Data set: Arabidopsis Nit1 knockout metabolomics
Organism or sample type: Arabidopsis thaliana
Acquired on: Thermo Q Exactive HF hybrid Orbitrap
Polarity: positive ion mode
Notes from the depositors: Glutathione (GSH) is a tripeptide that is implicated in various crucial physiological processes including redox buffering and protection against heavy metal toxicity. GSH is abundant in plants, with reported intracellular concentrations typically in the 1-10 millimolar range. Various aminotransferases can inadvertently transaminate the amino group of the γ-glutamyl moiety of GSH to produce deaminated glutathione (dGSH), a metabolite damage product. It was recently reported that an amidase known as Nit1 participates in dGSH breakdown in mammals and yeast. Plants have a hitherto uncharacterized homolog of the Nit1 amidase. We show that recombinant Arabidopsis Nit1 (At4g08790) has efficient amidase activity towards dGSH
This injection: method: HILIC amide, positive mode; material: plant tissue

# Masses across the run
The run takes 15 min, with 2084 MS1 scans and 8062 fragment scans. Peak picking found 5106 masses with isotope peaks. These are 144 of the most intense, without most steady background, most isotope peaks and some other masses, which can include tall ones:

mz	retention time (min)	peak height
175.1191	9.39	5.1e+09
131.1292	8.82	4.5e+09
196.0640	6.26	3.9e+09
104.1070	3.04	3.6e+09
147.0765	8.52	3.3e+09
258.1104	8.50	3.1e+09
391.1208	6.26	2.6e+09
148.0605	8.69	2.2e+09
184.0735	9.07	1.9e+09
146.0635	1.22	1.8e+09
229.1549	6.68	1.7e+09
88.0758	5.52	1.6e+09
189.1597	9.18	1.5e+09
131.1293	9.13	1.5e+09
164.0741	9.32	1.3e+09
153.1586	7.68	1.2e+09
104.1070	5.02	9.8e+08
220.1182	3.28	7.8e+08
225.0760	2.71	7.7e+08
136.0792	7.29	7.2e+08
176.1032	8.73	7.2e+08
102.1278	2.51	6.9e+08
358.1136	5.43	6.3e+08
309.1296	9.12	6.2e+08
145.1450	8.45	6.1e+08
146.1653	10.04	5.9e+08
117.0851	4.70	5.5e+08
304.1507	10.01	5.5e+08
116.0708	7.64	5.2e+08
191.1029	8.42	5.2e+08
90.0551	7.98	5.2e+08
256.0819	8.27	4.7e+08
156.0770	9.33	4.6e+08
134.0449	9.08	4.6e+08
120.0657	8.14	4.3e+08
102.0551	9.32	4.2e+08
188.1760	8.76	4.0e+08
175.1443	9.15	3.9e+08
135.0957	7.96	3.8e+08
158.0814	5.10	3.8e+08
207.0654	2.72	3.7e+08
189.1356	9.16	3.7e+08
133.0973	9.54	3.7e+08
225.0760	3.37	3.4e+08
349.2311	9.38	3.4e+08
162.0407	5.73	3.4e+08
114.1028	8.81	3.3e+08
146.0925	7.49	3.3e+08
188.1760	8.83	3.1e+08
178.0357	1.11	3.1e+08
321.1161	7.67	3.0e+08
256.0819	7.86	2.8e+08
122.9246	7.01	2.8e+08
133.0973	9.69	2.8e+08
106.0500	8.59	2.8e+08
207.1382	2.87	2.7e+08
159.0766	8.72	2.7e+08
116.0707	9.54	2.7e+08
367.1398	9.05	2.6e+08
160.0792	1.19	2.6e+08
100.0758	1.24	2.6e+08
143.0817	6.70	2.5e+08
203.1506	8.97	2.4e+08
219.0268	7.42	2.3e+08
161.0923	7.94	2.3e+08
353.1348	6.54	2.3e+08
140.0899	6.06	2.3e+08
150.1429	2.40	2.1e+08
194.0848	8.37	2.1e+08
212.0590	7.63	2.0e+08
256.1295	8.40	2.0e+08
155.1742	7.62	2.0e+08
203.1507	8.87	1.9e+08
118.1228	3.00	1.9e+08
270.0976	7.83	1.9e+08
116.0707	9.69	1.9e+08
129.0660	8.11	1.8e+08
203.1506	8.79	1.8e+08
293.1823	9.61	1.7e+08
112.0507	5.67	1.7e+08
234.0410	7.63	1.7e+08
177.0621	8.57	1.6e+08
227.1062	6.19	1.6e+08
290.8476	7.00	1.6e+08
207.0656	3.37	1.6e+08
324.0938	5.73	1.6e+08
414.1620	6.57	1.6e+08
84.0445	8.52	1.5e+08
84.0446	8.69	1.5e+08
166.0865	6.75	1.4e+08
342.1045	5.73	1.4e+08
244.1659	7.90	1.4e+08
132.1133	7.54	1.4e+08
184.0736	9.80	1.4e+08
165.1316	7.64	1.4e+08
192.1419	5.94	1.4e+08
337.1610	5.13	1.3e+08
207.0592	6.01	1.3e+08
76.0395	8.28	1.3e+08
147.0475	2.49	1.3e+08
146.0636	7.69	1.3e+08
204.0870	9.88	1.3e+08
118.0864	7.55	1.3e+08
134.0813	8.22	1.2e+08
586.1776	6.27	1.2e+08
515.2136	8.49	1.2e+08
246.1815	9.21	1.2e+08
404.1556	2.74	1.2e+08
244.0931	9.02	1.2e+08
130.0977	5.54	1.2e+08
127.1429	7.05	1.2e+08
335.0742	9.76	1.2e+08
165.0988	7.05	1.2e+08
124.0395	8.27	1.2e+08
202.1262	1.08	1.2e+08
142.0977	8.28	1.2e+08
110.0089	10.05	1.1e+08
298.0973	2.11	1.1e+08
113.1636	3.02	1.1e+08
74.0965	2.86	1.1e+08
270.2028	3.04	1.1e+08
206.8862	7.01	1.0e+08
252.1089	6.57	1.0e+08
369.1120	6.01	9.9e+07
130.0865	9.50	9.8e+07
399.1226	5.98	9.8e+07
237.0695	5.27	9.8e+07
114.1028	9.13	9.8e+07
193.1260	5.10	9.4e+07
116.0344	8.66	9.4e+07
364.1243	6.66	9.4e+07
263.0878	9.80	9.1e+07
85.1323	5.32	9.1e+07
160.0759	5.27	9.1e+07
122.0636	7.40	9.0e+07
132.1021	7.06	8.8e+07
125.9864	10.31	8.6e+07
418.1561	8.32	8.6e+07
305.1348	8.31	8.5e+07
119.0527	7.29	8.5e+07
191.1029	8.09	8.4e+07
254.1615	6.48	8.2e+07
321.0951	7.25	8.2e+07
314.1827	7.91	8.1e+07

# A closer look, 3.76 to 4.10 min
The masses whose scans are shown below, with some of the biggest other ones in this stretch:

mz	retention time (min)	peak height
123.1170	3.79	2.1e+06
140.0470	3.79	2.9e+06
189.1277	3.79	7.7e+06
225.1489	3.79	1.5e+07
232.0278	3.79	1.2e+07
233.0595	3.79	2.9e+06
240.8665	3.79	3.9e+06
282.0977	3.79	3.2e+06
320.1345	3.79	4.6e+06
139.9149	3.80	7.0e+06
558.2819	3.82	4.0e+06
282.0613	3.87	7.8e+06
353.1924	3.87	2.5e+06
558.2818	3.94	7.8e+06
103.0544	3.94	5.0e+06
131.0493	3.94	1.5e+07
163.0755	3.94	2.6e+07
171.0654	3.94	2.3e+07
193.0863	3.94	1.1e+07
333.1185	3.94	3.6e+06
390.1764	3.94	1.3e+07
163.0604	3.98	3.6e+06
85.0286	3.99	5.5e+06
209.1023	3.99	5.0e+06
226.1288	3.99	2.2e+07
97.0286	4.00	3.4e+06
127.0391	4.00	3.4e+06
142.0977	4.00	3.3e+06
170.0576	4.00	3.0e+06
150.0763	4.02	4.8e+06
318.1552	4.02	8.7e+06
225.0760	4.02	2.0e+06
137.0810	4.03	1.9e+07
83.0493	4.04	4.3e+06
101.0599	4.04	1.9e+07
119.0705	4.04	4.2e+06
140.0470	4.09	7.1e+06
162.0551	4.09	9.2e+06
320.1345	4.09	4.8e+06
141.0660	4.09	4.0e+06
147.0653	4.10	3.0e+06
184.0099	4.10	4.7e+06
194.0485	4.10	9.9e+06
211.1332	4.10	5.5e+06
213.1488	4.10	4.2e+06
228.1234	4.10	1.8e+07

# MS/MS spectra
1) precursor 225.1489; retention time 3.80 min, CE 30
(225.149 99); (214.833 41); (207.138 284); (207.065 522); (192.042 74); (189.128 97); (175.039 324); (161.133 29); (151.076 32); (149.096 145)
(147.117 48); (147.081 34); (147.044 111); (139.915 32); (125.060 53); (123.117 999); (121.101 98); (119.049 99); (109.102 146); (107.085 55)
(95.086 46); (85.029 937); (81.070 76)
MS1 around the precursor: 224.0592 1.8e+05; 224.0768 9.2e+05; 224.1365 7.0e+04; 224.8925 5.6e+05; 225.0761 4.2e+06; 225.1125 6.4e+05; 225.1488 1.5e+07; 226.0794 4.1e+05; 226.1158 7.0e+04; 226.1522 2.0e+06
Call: Likely formula C13H20O3 ([M+H]+, ion C13H21O3+).
Fragment ions:
  81.070 C6H9+
  85.029 C4H5O2+
  95.086 C7H11+
  107.085 C8H11+
  109.102 C8H13+
  119.049 C8H7O+
  121.101 C9H13+
  123.117 C9H15+
  125.060 C7H9O2+
  147.117 C11H15+
  149.096 C10H13O+
  189.128 C13H17O+
  207.138 C13H19O2+
  225.149 C13H21O3+ (precursor)

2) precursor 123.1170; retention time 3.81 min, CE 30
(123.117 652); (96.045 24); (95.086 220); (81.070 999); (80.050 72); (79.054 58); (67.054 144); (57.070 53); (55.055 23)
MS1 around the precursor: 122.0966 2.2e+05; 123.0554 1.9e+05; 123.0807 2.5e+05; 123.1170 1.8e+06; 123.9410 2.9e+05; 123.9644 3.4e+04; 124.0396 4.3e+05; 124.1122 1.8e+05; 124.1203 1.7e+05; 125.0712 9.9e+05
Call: The ion is C9H15+.
Fragment ions:
  57.070 C4H9+
  67.054 C5H7+
  79.054 C6H7+
  81.070 C6H9+
  95.086 C7H11+
  123.117 C9H15+ (precursor)

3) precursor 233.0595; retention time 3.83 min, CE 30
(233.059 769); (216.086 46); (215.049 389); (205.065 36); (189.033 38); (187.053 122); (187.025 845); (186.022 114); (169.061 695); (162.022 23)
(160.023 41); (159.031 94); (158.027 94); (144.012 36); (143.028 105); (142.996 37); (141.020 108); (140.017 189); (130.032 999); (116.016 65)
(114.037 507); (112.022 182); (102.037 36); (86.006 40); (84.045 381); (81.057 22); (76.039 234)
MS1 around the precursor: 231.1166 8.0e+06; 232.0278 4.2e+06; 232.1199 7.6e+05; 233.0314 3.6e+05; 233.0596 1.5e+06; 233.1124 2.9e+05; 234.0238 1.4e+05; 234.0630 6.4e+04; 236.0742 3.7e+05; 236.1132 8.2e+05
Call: The ion is C8H13N2O4S+. Class: Carboxylic acids and derivatives.
Fragment ions:
  76.039 C2H6NO2+
  84.045 C4H6NO+
  112.022 C5H6NS+
  114.037 C5H8NS+
  116.016 C4H6NOS+
  130.032 C5H8NOS+
  140.017 C6H6NOS+
  143.028 C5H7N2OS+
  158.027 C6H8NO2S+
  169.061 C7H9N2O3+
  186.022 C7H8NO3S+
  187.053 C7H11N2O2S+
  215.049 C8H11N2O3S+
  233.059 C8H13N2O4S+ (precursor)

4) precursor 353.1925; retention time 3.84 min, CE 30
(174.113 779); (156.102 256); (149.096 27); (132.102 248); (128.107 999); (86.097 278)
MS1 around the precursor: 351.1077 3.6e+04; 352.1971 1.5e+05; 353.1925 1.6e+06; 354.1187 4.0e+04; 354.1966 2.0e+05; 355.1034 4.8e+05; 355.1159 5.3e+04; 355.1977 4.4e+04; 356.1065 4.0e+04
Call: The ion is C14H29N2O8+. Class: Carboxylic acids and derivatives.
Fragment ions:
  86.097 C5H12N+
  128.107 C7H14NO+
  132.102 C6H14NO2+
  156.102 C8H14NO2+
  174.113 C8H16NO3+

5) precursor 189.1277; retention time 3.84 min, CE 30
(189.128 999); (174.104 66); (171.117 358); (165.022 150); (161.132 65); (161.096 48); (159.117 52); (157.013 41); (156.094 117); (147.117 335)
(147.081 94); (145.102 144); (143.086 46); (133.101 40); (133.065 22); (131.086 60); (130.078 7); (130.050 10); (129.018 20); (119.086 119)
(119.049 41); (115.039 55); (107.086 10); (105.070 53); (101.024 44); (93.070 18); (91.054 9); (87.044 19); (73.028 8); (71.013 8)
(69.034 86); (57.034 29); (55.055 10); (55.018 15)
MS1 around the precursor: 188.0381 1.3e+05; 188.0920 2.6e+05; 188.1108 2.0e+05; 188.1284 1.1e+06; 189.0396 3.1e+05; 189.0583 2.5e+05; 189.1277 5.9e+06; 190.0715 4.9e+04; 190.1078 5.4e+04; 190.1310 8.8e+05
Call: The ion is C13H17O+.
Fragment ions:
  55.018 C3H3O+
  57.034 C3H5O+
  69.034 C4H5O+
  93.070 C7H9+
  105.070 C8H9+
  119.049 C8H7O+
  119.086 C9H11+
  131.086 C10H11+
  133.065 C9H9O+
  133.101 C10H13+
  143.086 C11H11+
  145.102 C11H13+
  147.081 C10H11O+
  147.117 C11H15+
  156.094 C12H12+•
  159.117 C12H15+
  161.096 C11H13O+
  161.132 C12H17+
  171.117 C13H15+
  174.104 C12H14O+•
  189.128 C13H17O+ (precursor)

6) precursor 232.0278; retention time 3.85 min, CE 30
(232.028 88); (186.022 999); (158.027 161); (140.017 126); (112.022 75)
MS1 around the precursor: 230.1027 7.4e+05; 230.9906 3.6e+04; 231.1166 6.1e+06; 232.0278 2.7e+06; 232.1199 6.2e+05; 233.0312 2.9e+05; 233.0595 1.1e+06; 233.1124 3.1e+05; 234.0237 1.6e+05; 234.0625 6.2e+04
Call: Likely formula C8H9NO5S ([M+H]+, ion C8H10NO5S+). Class: Carboxylic acids and derivatives.
Chance of each structure for C8H9NO5S [M+H]+:
  O=C(O)C1CSC2(C(=O)O)CCC(=O)N12: 0.38
  not listed: 0.62
Fragment ions:
  112.022 C5H6NS+
  140.017 C6H6NOS+
  158.027 C6H8NO2S+
  186.022 C7H8NO3S+
  232.028 C8H10NO5S+ (precursor)

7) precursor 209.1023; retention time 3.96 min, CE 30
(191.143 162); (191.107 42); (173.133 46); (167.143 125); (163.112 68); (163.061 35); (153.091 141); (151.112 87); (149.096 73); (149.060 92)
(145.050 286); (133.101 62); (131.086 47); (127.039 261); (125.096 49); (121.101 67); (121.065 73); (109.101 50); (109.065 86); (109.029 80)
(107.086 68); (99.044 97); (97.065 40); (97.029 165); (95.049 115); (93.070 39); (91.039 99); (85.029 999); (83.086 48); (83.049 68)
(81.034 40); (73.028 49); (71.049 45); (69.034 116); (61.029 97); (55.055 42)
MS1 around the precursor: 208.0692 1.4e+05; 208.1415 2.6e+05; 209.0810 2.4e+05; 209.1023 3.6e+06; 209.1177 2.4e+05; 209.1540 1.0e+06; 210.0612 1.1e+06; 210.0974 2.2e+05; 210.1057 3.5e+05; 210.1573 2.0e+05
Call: Likely formula C8H16O6 ([M+H]+, ion C8H17O6+). Class: Organooxygen compounds.
Chance of each structure for C8H16O6 [M+H]+:
  Eleutheroside C, CCOC1OC(CO)C(O)C(O)C1O: 0.43
  not listed: 0.57
Fragment ions:
  55.055 C4H7+
  61.029 C2H5O2+
  69.034 C4H5O+
  71.049 C4H7O+
  73.028 C3H5O2+
  81.034 C5H5O+
  83.049 C5H7O+
  83.086 C6H11+
  85.029 C4H5O2+
  91.039 C3H7O3+
  95.049 C6H7O+
  97.029 C5H5O2+
  99.044 C5H7O2+
  109.029 C6H5O2+
  109.065 C7H9O+
  127.039 C6H7O3+
  145.050 C6H9O4+

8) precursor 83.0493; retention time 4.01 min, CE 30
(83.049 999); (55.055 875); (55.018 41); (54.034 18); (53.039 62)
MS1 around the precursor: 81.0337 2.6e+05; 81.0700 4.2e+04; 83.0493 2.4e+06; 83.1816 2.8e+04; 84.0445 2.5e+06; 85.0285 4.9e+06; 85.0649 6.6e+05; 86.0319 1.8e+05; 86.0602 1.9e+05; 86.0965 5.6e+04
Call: The ion is C5H7O+.
Fragment ions:
  53.039 C4H5+
  55.018 C3H3O+
  55.055 C4H7+
  83.049 C5H7O+ (precursor)

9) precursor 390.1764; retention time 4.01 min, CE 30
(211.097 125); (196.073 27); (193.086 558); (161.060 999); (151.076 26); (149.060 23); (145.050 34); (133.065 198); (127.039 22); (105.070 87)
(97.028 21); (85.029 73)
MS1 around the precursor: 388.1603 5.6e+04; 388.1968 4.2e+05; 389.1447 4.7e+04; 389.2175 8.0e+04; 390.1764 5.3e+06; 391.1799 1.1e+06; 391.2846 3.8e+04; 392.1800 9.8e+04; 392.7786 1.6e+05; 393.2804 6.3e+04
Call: Level 2: Syringin | C17H24O9 | [M+NH4]+ | COc1cc(C=CCO)cc(OC)c1OC1OC(CO)C(O)C(O)C1O No standard was run, so an isomer is possible. Class: Organooxygen compounds.
Fragment ions:
  85.029 C4H5O2+
  97.028 C5H5O2+
  105.070 C8H9+
  127.039 C6H7O3+
  133.065 C9H9O+
  145.050 C6H9O4+
  149.060 C9H9O2+
  151.076 C9H11O2+
  161.060 C10H9O2+
  193.086 C11H13O3+
  211.097 C11H15O4+

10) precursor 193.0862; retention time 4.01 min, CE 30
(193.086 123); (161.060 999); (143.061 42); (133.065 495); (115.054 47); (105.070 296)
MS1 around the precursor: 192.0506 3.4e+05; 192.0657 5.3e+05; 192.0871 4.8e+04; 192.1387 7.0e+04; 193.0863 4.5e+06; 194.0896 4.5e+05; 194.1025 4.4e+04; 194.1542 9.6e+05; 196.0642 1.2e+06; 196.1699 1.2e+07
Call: Appears at about the same time as scan 9, whose fragments include this mass, so it may be a piece broken off in the ion source. From this scan alone: The ion is C11H13O3+. Class: Phenols.
Fragment ions:
  105.070 C8H9+
  115.054 C9H7+
  133.065 C9H9O+
  161.060 C10H9O2+
  193.086 C11H13O3+ (precursor)

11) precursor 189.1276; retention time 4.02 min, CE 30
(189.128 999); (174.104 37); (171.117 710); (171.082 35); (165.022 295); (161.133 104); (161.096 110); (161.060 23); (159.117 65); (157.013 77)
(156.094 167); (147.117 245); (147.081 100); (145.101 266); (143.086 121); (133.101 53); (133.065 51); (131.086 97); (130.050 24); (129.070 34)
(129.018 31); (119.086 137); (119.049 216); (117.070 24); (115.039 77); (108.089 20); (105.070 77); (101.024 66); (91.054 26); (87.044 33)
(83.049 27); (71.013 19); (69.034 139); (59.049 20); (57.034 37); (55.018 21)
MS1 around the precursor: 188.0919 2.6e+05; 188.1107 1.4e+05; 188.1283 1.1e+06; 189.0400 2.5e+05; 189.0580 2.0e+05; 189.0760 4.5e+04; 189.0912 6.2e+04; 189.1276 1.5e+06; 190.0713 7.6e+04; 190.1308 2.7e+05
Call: The ion is C13H17O+.
Fragment ions:
  57.034 C3H5O+
  69.034 C4H5O+
  105.070 C8H9+
  119.049 C8H7O+
  119.086 C9H11+
  129.070 C10H9+
  131.086 C10H11+
  133.065 C9H9O+
  133.101 C10H13+
  143.086 C11H11+
  145.101 C11H13+
  147.081 C10H11O+
  147.117 C11H15+
  156.094 C12H12+•
  159.117 C12H15+
  161.096 C11H13O+
  161.133 C12H17+
  171.117 C13H15+
  189.128 C13H17O+ (precursor)

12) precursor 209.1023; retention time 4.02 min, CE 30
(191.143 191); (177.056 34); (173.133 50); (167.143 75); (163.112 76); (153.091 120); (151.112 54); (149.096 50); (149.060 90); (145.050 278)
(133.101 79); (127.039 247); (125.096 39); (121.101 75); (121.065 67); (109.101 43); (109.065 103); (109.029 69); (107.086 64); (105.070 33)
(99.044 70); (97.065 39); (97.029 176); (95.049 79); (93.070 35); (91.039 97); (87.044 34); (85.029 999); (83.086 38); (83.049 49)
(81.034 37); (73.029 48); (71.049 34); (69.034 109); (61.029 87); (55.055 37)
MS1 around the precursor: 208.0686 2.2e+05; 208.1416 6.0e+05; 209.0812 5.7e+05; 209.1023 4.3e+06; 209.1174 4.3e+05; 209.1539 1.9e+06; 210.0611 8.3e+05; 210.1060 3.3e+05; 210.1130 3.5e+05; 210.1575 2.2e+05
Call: Likely formula C8H16O6 ([M+H]+, ion C8H17O6+). Class: Organooxygen compounds.
Chance of each structure for C8H16O6 [M+H]+:
  Eleutheroside C, CCOC1OC(CO)C(O)C(O)C1O: 0.43
  not listed: 0.57
Fragment ions:
  61.029 C2H5O2+
  69.034 C4H5O+
  73.029 C3H5O2+
  83.049 C5H7O+
  85.029 C4H5O2+
  91.039 C3H7O3+
  95.049 C6H7O+
  97.029 C5H5O2+
  99.044 C5H7O2+
  109.029 C6H5O2+
  109.065 C7H9O+
  127.039 C6H7O3+
  145.050 C6H9O4+

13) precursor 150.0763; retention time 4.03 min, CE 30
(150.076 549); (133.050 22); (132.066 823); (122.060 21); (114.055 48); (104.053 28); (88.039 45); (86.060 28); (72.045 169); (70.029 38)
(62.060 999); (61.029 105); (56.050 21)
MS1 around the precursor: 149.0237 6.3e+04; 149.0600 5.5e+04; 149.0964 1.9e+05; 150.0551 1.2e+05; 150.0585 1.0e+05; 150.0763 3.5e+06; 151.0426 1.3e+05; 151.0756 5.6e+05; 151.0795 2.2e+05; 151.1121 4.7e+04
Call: Likely formula C5H11NO4 ([M+H]+, ion C5H12NO4+).
Chance of each structure for C5H11NO4 [M+H]+:
  2-aminoethyl 2,3-dihydroxypropanoate, NCCOC(=O)C(O)CO: 0.29
  2,3-dihydroxy-N-(2-hydroxyethyl)propanamide, O=C(NCCO)C(O)CO (in silico): 0.08
  not listed: 0.63
Fragment ions:
  61.029 C2H5O2+
  62.060 C2H8NO+
  72.045 C3H6NO+
  88.039 C3H6NO2+
  114.055 C5H8NO2+
  132.066 C5H10NO3+
  150.076 C5H12NO4+ (precursor)

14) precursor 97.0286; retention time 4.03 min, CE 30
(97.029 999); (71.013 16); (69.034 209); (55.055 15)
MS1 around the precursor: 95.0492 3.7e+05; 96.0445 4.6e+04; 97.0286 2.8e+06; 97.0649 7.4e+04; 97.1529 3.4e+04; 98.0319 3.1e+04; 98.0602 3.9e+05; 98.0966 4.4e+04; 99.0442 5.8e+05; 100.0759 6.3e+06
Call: The ion is C5H5O2+.
Chance of each structure for C5H4O2 [M+H]+:
  Furfural, O=Cc1ccco1: 0.08
  2-methyl-3-oxocyclopropene-1-carbaldehyde, Cc1c(C=O)c1=O: 0.04
  not listed: 0.88
Fragment ions:
  69.034 C4H5O+
  71.013 C3H3O2+
  97.029 C5H5O2+ (precursor)

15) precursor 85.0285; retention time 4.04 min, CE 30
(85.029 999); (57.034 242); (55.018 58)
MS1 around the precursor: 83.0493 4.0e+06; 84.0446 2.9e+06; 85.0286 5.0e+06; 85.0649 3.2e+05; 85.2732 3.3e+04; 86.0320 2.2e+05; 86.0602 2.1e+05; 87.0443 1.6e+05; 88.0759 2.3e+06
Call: The ion is C4H5O2+. May be an in-source fragment.
Fragment ions:
  55.018 C3H3O+
  57.034 C3H5O+
  85.029 C4H5O2+ (precursor)

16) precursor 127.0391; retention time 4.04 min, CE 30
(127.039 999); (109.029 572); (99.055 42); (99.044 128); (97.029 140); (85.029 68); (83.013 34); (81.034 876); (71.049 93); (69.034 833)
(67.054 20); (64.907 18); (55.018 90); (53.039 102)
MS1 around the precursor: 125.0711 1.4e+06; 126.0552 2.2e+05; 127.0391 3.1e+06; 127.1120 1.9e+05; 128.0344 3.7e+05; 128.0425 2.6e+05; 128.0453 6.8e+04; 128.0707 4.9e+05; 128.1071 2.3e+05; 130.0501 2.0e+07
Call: Level 3: related to the [M+H-H2O]+ ion of Monomethyl glutaric acid, COC(=O)CCCC(=O)O, with -H2 (-2.0157 Da). 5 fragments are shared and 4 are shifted. That gives C6H7O3+. The link is tentative.
Fragment ions:
  53.039 C4H5+
  55.018 C3H3O+
  69.034 C4H5O+
  71.049 C4H7O+
  81.034 C5H5O+
  83.013 C4H3O2+
  85.029 C4H5O2+
  97.029 C5H5O2+
  99.044 C5H7O2+
  109.029 C6H5O2+
  127.039 C6H7O3+ (precursor)

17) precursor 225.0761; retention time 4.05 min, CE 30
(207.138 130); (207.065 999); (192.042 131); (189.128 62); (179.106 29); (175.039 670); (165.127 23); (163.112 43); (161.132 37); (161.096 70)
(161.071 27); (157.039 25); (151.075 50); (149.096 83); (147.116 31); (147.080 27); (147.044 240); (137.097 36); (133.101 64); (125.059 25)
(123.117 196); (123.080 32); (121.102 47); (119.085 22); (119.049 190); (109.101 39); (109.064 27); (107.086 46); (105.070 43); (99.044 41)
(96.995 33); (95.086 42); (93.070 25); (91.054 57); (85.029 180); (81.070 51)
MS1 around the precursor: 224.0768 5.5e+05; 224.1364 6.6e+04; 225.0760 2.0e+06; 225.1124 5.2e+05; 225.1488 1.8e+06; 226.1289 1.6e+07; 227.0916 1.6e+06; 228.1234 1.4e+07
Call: Level 3: C11H12O5 | [M+H]+ | Sinapic acid or isomer | COc1cc(C=CC(=O)O)cc(OC)c1O. Compound class: Cinnamic acids and derivatives.
Fragment ions:
  91.054 C7H7+
  119.049 C8H7O+
  147.044 C9H7O2+
  175.039 C10H7O3+
  192.042 C10H8O4+•
  207.065 C11H11O4+

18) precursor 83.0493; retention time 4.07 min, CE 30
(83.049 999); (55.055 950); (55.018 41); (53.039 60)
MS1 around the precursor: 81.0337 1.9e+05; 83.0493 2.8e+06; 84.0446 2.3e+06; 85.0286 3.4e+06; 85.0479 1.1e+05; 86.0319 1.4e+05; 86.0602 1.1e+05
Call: The ion is C5H7O+.
Fragment ions:
  53.039 C4H5+
  55.018 C3H3O+
  55.055 C4H7+
  83.049 C5H7O+ (precursor)

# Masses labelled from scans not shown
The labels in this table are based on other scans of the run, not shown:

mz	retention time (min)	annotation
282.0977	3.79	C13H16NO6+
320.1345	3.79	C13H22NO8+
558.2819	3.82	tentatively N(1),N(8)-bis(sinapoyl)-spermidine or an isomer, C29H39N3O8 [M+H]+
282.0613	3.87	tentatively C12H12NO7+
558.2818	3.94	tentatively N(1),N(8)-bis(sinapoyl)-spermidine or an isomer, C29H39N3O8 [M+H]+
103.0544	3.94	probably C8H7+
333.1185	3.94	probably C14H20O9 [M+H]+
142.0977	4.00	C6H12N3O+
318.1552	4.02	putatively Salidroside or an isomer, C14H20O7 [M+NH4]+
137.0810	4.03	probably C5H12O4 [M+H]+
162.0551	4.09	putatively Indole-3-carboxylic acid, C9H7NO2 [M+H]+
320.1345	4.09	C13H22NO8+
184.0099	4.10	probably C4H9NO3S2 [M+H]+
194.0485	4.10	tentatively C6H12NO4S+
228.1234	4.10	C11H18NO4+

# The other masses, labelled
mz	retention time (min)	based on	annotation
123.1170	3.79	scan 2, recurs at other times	C9H15+ (perhaps background, or a peak's tail)
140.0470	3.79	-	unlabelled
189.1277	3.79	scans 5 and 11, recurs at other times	C13H17O+ (perhaps background, or a peak's tail)
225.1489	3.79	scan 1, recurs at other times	probably C13H20O3 [M+H]+ (perhaps background, or a peak's tail)
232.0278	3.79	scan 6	probably C8H9NO5S [M+H]+
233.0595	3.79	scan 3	C8H13N2O4S+
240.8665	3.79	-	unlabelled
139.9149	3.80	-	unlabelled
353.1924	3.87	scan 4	C14H29N2O8+
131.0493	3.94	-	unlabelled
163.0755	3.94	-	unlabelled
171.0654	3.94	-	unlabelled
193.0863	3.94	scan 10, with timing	C11H13O3+, probably an in-source fragment of the molecule that gives 390.1764 (putatively Syringin or an isomer)
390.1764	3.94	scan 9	putatively Syringin or an isomer, C17H24O9 [M+NH4]+
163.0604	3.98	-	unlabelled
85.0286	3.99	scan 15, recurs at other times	C4H5O2+ (perhaps background, or a peak's tail)
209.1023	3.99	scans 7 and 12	probably C8H16O6 [M+H]+
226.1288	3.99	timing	probably [M+NH4]+ of the molecule that gives 209.1023 (C8H16O6)
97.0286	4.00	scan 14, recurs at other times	C5H5O2+ (perhaps background, or a peak's tail)
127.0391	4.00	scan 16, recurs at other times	C6H7O3+ (perhaps background, or a peak's tail)
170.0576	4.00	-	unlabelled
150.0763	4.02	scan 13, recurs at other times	probably C5H11NO4 [M+H]+ (perhaps background, or a peak's tail)
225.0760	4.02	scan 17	tentatively Sinapic acid or an isomer, C11H12O5 [M+H]+
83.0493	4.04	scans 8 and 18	C5H7O+
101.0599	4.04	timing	probably [M+H-2H2O]+ of the molecule that gives 137.0810 (C5H12O4)
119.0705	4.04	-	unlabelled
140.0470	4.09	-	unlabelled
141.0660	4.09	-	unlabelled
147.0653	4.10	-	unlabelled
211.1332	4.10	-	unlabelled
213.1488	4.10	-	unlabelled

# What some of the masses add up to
- At 3.94 min, 2 masses probably come from one molecule, putatively Syringin or an isomer (C17H24O9): 390.1764 [M+NH4]+ and 193.0863 fragment.
- At 3.99 min, 2 masses probably come from one molecule, C8H16O6: 209.1023 [M+H]+ and 226.1288 [M+NH4]+.
- At 4.03 min, 2 masses probably come from one molecule, C5H12O4: 137.0810 [M+H]+ and 101.0599 [M+H-2H2O]+.